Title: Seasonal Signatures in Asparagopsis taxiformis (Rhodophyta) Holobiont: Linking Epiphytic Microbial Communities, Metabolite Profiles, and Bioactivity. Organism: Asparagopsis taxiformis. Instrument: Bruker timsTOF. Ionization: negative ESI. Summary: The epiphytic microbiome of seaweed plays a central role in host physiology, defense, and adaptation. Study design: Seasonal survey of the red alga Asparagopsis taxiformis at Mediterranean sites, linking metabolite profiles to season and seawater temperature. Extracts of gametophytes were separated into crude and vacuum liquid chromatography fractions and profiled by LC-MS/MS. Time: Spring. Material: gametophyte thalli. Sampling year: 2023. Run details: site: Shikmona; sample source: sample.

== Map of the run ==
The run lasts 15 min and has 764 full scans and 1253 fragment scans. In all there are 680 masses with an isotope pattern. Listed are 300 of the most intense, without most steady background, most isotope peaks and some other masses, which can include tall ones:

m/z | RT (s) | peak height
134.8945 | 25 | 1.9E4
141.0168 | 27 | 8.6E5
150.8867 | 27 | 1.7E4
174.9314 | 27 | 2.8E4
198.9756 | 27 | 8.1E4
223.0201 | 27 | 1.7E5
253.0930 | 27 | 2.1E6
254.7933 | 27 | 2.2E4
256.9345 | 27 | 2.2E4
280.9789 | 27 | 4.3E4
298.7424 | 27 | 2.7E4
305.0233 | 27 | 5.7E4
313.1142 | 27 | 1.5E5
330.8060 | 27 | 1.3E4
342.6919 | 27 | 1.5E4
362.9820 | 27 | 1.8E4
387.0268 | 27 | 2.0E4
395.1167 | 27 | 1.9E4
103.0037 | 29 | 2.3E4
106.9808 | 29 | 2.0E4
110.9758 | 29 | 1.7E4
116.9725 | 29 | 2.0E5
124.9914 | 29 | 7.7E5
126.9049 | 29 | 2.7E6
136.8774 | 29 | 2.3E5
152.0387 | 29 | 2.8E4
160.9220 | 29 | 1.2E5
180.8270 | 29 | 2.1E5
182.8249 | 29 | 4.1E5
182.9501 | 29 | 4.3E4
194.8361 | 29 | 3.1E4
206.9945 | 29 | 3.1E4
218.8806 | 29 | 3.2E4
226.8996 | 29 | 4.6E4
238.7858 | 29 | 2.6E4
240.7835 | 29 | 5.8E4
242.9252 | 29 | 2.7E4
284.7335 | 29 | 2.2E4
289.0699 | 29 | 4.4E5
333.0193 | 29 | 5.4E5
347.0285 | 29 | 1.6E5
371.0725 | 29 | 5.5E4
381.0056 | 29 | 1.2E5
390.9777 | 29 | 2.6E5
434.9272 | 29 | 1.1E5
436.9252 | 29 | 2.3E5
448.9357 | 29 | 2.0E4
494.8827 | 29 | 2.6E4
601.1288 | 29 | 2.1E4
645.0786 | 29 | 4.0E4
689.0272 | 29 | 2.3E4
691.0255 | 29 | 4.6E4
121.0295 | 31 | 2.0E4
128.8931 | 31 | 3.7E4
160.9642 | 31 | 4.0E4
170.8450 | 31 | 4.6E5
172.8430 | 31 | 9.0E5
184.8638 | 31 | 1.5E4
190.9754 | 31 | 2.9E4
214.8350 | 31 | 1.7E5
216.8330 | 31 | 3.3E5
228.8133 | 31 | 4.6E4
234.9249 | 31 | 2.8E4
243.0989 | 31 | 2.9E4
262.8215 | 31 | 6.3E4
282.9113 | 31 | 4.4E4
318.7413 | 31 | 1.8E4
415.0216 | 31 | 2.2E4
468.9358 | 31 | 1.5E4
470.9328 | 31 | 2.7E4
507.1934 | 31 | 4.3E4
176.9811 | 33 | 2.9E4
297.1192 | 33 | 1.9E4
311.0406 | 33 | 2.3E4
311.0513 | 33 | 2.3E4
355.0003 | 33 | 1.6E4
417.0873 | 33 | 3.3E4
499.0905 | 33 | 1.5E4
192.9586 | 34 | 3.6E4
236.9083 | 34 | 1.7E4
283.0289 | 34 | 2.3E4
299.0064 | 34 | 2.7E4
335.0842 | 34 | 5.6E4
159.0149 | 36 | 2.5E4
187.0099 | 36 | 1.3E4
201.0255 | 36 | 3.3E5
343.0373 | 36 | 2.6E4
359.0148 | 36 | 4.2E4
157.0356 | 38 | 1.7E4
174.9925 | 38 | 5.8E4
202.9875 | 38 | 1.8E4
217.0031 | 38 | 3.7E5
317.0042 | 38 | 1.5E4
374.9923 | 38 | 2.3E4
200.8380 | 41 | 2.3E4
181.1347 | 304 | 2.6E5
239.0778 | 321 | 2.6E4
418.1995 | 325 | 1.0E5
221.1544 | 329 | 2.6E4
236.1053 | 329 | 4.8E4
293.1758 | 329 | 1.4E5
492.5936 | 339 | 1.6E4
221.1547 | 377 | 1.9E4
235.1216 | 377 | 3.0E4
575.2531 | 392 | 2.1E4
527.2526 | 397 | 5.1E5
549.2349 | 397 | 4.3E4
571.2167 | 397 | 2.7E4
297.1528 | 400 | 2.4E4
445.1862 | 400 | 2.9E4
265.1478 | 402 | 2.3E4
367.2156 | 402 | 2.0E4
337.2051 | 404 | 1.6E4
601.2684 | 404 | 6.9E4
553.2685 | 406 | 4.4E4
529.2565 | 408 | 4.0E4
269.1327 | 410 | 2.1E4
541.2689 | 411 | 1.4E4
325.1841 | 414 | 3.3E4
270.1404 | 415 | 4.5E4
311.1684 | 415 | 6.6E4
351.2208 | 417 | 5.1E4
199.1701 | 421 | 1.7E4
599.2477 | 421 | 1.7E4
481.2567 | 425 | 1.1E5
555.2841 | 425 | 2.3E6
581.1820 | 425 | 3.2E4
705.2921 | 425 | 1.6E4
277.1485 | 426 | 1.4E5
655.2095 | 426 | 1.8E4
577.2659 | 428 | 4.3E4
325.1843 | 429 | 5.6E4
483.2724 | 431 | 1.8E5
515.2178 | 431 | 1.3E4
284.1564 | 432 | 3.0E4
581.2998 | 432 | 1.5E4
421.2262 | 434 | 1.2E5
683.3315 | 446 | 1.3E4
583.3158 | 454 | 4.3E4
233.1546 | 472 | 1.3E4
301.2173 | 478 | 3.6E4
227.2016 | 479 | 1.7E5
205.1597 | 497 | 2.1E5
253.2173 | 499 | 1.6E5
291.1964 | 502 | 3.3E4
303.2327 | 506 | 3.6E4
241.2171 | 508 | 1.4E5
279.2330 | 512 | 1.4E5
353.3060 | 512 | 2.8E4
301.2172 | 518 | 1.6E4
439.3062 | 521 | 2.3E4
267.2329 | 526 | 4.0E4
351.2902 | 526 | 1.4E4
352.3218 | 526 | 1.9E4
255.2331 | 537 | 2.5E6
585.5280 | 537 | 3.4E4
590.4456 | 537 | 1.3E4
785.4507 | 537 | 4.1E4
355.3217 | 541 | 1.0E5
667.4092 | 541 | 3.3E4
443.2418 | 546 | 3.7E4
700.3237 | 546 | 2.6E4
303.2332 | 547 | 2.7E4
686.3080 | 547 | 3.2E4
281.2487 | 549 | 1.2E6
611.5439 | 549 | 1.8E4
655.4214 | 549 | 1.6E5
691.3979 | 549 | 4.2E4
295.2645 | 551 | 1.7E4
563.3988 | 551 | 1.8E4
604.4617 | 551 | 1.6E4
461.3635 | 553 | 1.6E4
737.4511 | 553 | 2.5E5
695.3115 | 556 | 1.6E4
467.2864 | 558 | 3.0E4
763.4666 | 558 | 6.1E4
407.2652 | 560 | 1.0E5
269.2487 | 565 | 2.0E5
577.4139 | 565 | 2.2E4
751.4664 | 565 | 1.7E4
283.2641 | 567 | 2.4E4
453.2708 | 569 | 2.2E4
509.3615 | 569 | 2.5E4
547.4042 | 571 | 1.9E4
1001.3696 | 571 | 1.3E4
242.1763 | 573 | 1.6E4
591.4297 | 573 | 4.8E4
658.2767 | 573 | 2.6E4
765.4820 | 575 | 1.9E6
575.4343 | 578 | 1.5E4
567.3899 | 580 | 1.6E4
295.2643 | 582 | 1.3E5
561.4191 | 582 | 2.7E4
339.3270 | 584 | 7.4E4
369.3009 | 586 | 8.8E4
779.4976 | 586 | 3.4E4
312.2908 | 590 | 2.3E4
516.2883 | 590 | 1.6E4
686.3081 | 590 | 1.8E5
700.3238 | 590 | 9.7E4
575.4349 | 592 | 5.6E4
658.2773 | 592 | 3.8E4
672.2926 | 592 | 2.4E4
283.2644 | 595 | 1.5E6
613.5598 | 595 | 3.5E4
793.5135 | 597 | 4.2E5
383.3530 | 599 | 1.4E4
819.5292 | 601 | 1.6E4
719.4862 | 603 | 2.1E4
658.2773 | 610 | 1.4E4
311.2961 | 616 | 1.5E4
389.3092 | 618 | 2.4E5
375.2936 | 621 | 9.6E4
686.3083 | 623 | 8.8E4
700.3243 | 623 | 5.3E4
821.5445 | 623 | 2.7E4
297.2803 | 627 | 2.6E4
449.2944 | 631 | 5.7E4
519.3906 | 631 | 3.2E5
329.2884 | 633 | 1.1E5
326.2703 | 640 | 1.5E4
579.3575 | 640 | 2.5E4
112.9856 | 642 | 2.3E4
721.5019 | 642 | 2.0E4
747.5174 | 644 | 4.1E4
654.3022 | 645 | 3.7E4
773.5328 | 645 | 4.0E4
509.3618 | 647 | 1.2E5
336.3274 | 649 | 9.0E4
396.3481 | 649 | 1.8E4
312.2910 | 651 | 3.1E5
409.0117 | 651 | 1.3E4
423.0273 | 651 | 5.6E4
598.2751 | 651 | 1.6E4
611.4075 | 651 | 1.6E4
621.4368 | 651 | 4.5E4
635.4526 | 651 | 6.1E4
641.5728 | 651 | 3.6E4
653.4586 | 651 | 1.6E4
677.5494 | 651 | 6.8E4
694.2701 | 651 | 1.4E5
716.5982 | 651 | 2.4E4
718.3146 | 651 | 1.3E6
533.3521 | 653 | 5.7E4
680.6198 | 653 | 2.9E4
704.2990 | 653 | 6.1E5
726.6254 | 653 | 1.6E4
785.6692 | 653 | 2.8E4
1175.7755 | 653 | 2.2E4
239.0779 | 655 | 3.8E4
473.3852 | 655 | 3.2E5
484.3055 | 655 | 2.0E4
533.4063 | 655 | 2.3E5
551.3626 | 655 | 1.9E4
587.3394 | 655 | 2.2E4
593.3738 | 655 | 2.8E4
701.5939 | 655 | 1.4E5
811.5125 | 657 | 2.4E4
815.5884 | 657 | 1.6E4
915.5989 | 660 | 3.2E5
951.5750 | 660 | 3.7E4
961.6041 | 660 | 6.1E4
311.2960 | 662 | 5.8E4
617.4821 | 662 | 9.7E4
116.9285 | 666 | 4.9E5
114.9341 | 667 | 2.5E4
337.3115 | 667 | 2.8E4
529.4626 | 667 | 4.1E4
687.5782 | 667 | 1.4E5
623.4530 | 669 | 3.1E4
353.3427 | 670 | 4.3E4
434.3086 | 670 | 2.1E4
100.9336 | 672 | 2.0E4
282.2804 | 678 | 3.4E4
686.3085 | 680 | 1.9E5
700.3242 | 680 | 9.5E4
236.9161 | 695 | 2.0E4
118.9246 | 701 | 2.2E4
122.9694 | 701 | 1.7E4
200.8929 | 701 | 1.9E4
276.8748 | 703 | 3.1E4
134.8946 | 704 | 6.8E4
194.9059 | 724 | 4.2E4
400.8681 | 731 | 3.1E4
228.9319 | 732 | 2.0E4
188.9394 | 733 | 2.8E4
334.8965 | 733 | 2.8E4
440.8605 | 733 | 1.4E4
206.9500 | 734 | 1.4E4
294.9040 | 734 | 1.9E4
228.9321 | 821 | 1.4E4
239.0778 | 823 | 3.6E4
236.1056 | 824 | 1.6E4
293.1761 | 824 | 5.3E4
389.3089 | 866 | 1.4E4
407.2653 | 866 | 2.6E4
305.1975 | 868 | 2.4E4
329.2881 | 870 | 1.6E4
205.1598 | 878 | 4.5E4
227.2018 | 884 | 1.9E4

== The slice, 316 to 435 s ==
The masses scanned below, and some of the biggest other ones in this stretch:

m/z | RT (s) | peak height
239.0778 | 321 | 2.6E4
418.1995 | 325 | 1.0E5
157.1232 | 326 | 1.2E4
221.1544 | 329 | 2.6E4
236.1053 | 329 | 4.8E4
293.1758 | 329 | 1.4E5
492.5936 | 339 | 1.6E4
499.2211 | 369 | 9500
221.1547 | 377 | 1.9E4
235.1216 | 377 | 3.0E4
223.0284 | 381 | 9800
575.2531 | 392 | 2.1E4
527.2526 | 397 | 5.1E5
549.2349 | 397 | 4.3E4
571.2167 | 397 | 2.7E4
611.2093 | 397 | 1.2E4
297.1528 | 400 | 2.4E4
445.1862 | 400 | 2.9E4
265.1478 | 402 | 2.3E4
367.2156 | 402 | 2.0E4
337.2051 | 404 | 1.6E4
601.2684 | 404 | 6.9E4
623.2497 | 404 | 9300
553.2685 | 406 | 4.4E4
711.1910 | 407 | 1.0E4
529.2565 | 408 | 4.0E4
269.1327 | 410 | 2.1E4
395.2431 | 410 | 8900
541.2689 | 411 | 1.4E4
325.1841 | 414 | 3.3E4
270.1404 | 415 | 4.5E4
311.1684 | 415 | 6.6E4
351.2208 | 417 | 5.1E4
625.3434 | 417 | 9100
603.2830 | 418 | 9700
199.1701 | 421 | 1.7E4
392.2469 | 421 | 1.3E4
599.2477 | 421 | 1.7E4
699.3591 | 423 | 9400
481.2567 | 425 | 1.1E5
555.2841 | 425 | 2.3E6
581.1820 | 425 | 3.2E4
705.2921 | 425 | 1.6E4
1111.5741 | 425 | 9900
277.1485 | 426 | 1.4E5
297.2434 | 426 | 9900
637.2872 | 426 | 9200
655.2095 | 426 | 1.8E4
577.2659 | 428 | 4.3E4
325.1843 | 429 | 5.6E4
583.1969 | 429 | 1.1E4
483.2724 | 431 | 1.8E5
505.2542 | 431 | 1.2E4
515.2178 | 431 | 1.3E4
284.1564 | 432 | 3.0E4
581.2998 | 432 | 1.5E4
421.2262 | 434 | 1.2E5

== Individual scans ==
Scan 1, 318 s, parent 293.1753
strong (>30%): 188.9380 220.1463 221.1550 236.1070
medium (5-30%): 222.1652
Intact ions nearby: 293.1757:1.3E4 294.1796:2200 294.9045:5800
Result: C17H25O4-; most likely C17H26O4 as [M-H]-. No structure assigned. Estimated probability 0.73. Class: Prenol lipids. This scan alone may not settle the call.
Assigned peaks:
221.1550 C14H21O2- (loss of C3H4O2)
220.1463 C14H20O2-•
Candidates for C17H26O4 [M-H]-, with the chance of each:
6-Gingerol, CCCCCC(O)CC(=O)CCc1ccc(O)c(OC)c1, p=27%
Embelin, CCCCCCCC=CCCc1c(O)c(O)cc(O)c1O, p=5%
not listed, p=68%

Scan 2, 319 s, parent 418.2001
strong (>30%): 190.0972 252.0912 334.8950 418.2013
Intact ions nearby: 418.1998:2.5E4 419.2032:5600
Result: Best ion formula, uncertain: C22H24N7O2-. Estimated probability 0.60.
Assigned peaks:
418.2013 precursor
252.0912 C15H12N2O2-•
190.0972 C8H10N6-•

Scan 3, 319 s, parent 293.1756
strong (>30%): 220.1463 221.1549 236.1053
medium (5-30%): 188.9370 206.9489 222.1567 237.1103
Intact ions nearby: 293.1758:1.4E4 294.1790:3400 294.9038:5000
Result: Tentatively CC(C)(C)C1=CC(O)(CCC(=O)O)C=C(C(C)(C)C)C1=O or a related isomer (C17H26O4, [M-H]-). Estimated probability 0.50.
Assigned peaks:
236.1053 C13H16O4-•
221.1549 C14H21O2- (loss of C3H4O2)
220.1463 C14H20O2-•
Candidates for C17H26O4 [M-H]-, with the chance of each:
CC(C)(C)C1=CC(O)(CCC(=O)O)C=C(C(C)(C)C)C1=O, p=43%
2-(3,5-ditert-butyl-4-hydroxyphenoxy)propanoic acid, CC(Oc1cc(C(C)(C)C)c(O)c(C(C)(C)C)c1)C(=O)O, p=10%
not listed, p=47%

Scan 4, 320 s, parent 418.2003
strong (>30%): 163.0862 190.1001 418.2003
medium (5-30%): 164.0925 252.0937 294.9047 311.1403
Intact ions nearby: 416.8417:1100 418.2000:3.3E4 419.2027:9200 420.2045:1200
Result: Best ion formula, uncertain: C22H24N7O2-. This scan alone may not settle the call. Estimated probability 0.84.
Assigned peaks:
418.2003 precursor
190.1001 C12H14O2-•
163.0862 C7H9N5-•

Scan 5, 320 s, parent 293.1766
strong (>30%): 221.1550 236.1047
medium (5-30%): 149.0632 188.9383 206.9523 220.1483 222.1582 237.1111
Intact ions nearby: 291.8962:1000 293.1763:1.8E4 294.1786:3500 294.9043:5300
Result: C17H25O4-; most likely C17H26O4 as [M-H]-. No structure assigned. Estimated probability 0.73. Class: Prenol lipids. This scan alone may not settle the call.
Assigned peaks:
236.1047 C13H16O4-•
221.1550 C14H21O2- (loss of C3H4O2)
Candidates for C17H26O4 [M-H]-, with the chance of each:
6-Gingerol, CCCCCC(O)CC(=O)CCc1ccc(O)c(OC)c1, p=27%
Embelin, CCCCCCCC=CCCc1c(O)c(O)cc(O)c1O, p=5%
not listed, p=68%

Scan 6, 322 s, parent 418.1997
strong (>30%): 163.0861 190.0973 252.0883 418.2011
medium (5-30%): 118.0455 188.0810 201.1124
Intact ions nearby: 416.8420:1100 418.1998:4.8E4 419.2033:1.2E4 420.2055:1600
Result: C22H24N7O2-; most likely C22H25N7O2 as [M-H]-. No structure assigned. Estimated probability 0.73.
Assigned peaks:
418.2011 precursor
252.0883 C13H10N5O- (loss of C9H14N2O)
190.0973 C8H10N6-•
188.0810 C8H8N6-•
163.0861 C7H9N5-•

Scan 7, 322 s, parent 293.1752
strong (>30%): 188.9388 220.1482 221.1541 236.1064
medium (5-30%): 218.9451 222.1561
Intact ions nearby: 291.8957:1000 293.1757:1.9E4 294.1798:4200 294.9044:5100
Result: C17H25O4-; most likely C17H26O4 as [M-H]-. No structure assigned. Estimated probability 0.71. Class: Prenol lipids. This scan alone may not settle the call.
Assigned peaks:
236.1064 C13H16O4-•
221.1541 C14H21O2- (loss of C3H4O2)
Candidates for C17H26O4 [M-H]-, with the chance of each:
6-Gingerol, CCCCCC(O)CC(=O)CCc1ccc(O)c(OC)c1, p=27%
Embelin, CCCCCCCC=CCCc1c(O)c(O)cc(O)c1O, p=5%
not listed, p=68%

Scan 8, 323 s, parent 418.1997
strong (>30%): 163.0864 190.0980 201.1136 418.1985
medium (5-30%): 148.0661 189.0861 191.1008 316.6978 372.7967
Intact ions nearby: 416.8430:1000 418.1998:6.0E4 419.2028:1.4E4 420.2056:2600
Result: Best ion formula, uncertain: C22H24N7O2-. This scan alone may not settle the call.

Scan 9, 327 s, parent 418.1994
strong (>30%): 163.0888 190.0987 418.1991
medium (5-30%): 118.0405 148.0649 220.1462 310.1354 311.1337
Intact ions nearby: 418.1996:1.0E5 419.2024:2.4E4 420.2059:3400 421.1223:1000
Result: Best ion formula, uncertain: C22H24N7O2-. This scan alone may not settle the call. Estimated probability 0.83.
Assigned peaks:
418.1991 precursor
220.1462 C12H18N3O- (loss of C10H6N4O)
190.0987 C10H12N3O-
148.0649 C8H8N2O-•
118.0405 C6H4N3-
Candidates for C22H25N7O2 [M-H]-, with the chance of each:
Cn1cc(-c2[nH]c3cc(NC(=O)C(N)C4CCCCC4)cc4c3c2C=NNC4=O)cn1, p=24%
Cc1n[nH]c(C)c1Cc1c(C(=O)N2CCC(c3ccnc4ccnn34)CC2)noc1C, p=3%
not listed, p=73%

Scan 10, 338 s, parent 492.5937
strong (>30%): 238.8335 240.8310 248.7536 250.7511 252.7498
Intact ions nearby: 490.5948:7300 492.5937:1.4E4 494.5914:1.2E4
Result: Reads as inorganic or metal-containing ion. Estimated probability 0.80.

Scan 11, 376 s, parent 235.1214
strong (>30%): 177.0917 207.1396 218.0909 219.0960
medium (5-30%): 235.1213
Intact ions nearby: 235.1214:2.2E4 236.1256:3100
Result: Best ion formula, uncertain: C11H15N4O2-. This scan alone may not settle the call.

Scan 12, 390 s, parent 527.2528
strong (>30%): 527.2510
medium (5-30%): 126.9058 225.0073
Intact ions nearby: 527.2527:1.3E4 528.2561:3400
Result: A weak lead: SQMG 14:0, C23H44O11S, [M-H]-. This scan alone may not settle the call. Estimated probability 0.53.
Assigned peaks:
527.2510 precursor
225.0073 C6H9O7S-

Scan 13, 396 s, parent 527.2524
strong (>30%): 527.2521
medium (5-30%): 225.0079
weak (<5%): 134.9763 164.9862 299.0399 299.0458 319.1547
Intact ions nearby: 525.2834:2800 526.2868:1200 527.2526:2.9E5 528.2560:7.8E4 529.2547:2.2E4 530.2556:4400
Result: A weak lead: SQMG 14:0, C23H44O11S, [M-H]-. Estimated probability 0.55.
Assigned peaks:
527.2521 precursor
225.0079 C6H9O7S-
164.9862 C4H5O5S-
134.9763 C3H3O4S-

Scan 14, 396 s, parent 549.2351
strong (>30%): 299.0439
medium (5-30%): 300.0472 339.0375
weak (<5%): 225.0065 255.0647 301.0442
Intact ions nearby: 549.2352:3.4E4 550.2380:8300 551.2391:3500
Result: Appears at about the same time as scan 12, and together they fit one molecule, C23H44O11S, as [M-H]- there and [M+Na-2H]- here. Probably SQMG 14:0, C23H44O11S, as [M+Na-2H]-. This ion alone may not settle the call. Estimated probability 0.77.
Assigned peaks:
339.0375 C9H16NaO10S-
299.0439 C9H15O9S-

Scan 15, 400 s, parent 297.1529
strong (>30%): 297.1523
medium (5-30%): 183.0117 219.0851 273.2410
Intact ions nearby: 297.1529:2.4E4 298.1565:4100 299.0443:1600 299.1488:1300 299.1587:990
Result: C16H25O3S-; most likely C16H26O3S as [M-H]-. No structure assigned. Estimated probability 0.71.
Assigned peaks:
297.1523 precursor
219.0851 C13H15OS-
183.0117 C8H7O3S- (loss of C8H18)

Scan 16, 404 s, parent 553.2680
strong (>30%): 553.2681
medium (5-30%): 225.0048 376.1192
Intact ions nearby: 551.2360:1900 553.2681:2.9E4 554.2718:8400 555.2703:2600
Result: Probably SQMG 16:1, C25H46O11S, as [M-H]-. This scan alone may not settle the call. Estimated probability 0.77.
Assigned peaks:
553.2681 precursor
376.1192 C16H24O8S-•
225.0048 C9H5O7-

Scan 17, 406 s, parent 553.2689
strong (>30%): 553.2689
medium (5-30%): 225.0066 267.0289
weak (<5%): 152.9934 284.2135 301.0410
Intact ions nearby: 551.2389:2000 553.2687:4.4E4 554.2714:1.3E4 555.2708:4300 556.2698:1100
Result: Best ion formula, uncertain: C25H45O11S-.

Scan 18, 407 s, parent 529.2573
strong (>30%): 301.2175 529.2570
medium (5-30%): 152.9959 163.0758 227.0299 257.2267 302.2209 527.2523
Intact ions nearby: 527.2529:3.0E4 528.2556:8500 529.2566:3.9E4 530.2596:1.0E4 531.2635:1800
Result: Probably LPG 20:5, C26H43O9P, as [M-H]-. Estimated probability 0.89.
Assigned peaks:
301.2175 C20H29O2-
257.2267 C19H29-
163.0758 C10H11O2-
152.9959 C3H6O5P-

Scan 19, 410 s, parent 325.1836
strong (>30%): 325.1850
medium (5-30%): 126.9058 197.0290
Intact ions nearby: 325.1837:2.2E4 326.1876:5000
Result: The ion is C18H29O3S-. This scan alone may not settle the call.

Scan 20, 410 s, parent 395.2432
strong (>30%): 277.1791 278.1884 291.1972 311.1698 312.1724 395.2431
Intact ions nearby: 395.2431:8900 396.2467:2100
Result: Best ion formula, uncertain: C22H35O6-.

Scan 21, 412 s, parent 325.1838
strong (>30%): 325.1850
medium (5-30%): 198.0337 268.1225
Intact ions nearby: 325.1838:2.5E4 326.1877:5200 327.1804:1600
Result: The ion is C18H29O3S-. This scan alone may not settle the call.

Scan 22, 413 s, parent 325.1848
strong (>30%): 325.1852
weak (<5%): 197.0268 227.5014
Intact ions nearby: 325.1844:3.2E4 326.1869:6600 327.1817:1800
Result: The ion is C18H29O3S-. This scan alone may not settle the call.

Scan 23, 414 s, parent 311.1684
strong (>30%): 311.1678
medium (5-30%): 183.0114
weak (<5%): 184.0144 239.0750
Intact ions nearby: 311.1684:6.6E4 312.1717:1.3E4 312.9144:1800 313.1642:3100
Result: Likely C11-LAS, CCCCCCC(CCCC)c1ccc(S(=O)(=O)O)cc1 or a close isomer (C17H28O3S, [M-H]-). Estimated probability 0.82. Class: Benzene and substituted derivatives.
Assigned peaks:
311.1678 precursor
239.0750 C12H15O3S- (loss of C5H12)
183.0114 C8H7O3S- (loss of C9H20)
Candidates for C17H28O3S [M-H]-, with the chance of each:
C11-LAS, CCCCCCC(CCCC)c1ccc(S(=O)(=O)O)cc1, p=42%
4-undecylbenzenesulfonic acid, CCCCCCCCCCCc1ccc(S(=O)(=O)O)cc1, p=12%
4-undecan-3-ylbenzenesulfonic acid, CCCCCCCCC(CC)c1ccc(S(=O)(=O)O)cc1, p=11%
4-undecan-2-ylbenzenesulfonic acid, CCCCCCCCCC(C)c1ccc(S(=O)(=O)O)cc1, p=7%
not listed, p=28%

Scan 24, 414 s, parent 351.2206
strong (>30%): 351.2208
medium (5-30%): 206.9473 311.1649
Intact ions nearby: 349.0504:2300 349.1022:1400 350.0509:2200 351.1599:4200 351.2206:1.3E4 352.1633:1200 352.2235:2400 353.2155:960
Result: The ion is C17H35O5S-. This scan alone may not settle the call.

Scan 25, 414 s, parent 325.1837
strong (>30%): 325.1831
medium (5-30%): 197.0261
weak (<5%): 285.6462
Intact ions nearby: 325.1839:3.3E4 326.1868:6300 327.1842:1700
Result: The ion is C18H29O3S-. This scan alone may not settle the call.

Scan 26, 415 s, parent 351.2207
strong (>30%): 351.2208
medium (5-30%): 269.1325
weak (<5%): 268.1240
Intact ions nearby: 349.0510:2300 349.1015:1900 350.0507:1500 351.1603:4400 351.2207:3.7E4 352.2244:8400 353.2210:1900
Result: Best ion formula, uncertain: C17H35O5S-. This scan alone may not settle the call.

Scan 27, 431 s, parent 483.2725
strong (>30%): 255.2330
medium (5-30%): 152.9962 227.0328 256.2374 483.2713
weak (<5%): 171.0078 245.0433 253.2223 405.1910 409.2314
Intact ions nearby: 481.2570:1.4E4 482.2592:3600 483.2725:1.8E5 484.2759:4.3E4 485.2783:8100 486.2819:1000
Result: Level 3: LPG 16:0 | C22H45O9P | [M-H]-.
Assigned peaks:
483.2713 precursor
255.2330 C16H31O2-
227.0328 C6H12O7P-
152.9962 C3H6O5P-

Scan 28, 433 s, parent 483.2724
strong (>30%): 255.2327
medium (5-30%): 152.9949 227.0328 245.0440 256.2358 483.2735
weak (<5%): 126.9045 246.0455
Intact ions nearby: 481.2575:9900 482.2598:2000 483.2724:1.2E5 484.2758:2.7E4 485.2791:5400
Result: Lipid: LPG 16:0 (C22H45O9P, [M-H]-).
Assigned peaks:
483.2735 precursor
255.2327 C16H31O2-
245.0440 C6H14O8P-
227.0328 C6H12O7P-
152.9949 C3H6O5P-

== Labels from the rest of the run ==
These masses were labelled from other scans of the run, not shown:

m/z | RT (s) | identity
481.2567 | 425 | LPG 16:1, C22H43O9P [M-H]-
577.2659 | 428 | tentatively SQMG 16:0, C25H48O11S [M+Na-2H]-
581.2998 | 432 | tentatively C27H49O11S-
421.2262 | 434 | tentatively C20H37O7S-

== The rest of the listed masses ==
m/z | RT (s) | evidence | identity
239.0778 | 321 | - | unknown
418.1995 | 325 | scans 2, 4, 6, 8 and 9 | probably C22H25N7O2 [M-H]-
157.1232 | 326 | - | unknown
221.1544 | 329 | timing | probably an in-source fragment of the molecule that gives 293.1758 (tentatively CC(C)(C)C1=CC(O)(CCC(=O)O)C=C(C(C)(C)C)C1=O or an isomer), usually a lab contaminant
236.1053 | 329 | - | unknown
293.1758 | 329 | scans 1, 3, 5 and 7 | tentatively CC(C)(C)C1=CC(O)(CCC(=O)O)C=C(C(C)(C)C)C1=O or an isomer, C17H26O4 [M-H]-, usually a lab contaminant
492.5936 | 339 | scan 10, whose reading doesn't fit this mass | unknown
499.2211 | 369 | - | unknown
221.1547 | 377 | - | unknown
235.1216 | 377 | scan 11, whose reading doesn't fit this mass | unknown
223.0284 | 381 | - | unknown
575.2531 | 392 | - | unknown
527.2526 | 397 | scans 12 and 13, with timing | probably [M-H]- of the molecule that gives 549.2349 (likely SQMG 14:0)
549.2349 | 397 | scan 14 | likely SQMG 14:0, C23H44O11S [M+Na-2H]-
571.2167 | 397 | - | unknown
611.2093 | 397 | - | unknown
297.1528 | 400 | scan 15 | probably C16H26O3S [M-H]-
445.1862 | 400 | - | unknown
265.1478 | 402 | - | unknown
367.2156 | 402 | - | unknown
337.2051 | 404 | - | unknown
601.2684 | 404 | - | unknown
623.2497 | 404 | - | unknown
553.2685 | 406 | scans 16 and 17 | likely SQMG 16:1, C25H46O11S [M-H]-
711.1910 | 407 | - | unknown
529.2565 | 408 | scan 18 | likely LPG 20:5, C26H43O9P [M-H]-
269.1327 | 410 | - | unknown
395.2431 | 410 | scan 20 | tentatively C22H35O6-
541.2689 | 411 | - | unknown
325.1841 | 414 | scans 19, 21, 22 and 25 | probably C18H29O3S-
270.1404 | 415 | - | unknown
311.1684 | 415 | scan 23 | likely C11-LAS or an isomer, C17H28O3S [M-H]-, usually a lab contaminant
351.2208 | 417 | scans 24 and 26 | probably C17H35O5S-
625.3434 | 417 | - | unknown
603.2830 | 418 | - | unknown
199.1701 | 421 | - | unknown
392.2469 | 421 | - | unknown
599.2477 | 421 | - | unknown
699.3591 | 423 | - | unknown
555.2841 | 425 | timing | probably [M-H]- of the molecule that gives 577.2659 (tentatively SQMG 16:0)
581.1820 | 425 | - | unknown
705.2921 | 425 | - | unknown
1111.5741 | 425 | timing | probably [2M-H]- of the molecule that gives 577.2659 (tentatively SQMG 16:0)
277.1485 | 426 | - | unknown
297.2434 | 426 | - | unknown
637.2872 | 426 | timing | probably [M-H+CH3COONa]- of the molecule that gives 577.2659 (tentatively SQMG 16:0)
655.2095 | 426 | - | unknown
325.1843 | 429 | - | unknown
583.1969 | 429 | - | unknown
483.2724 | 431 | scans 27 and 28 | LPG 16:0, C22H45O9P [M-H]-
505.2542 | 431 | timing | probably [M+Na-2H]- of the molecule that gives 483.2724 (LPG 16:0)
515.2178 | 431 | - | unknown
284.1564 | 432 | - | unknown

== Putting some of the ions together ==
- At 329 s, 2 masses probably come from one molecule, tentatively CC(C)(C)C1=CC(O)(CCC(=O)O)C=C(C(C)(C)C)C1=O or an isomer (C17H26O4), usually a lab contaminant: 293.1758 [M-H]- and 221.1544 fragment.
- At 397 s, 2 masses probably come from one molecule, likely SQMG 14:0 (C23H44O11S): 549.2349 [M+Na-2H]- and 527.2526 [M-H]-.
- At 428 s, 4 masses probably come from one molecule, tentatively SQMG 16:0 (C25H48O11S): 577.2659 [M+Na-2H]-, 555.2841 [M-H]-, 637.2872 [M-H+CH3COONa]- and 1111.5741 [2M-H]-.
- At 431 s, 2 masses probably come from one molecule, LPG 16:0 (C22H45O9P): 483.2724 [M-H]- and 505.2542 [M+Na-2H]-.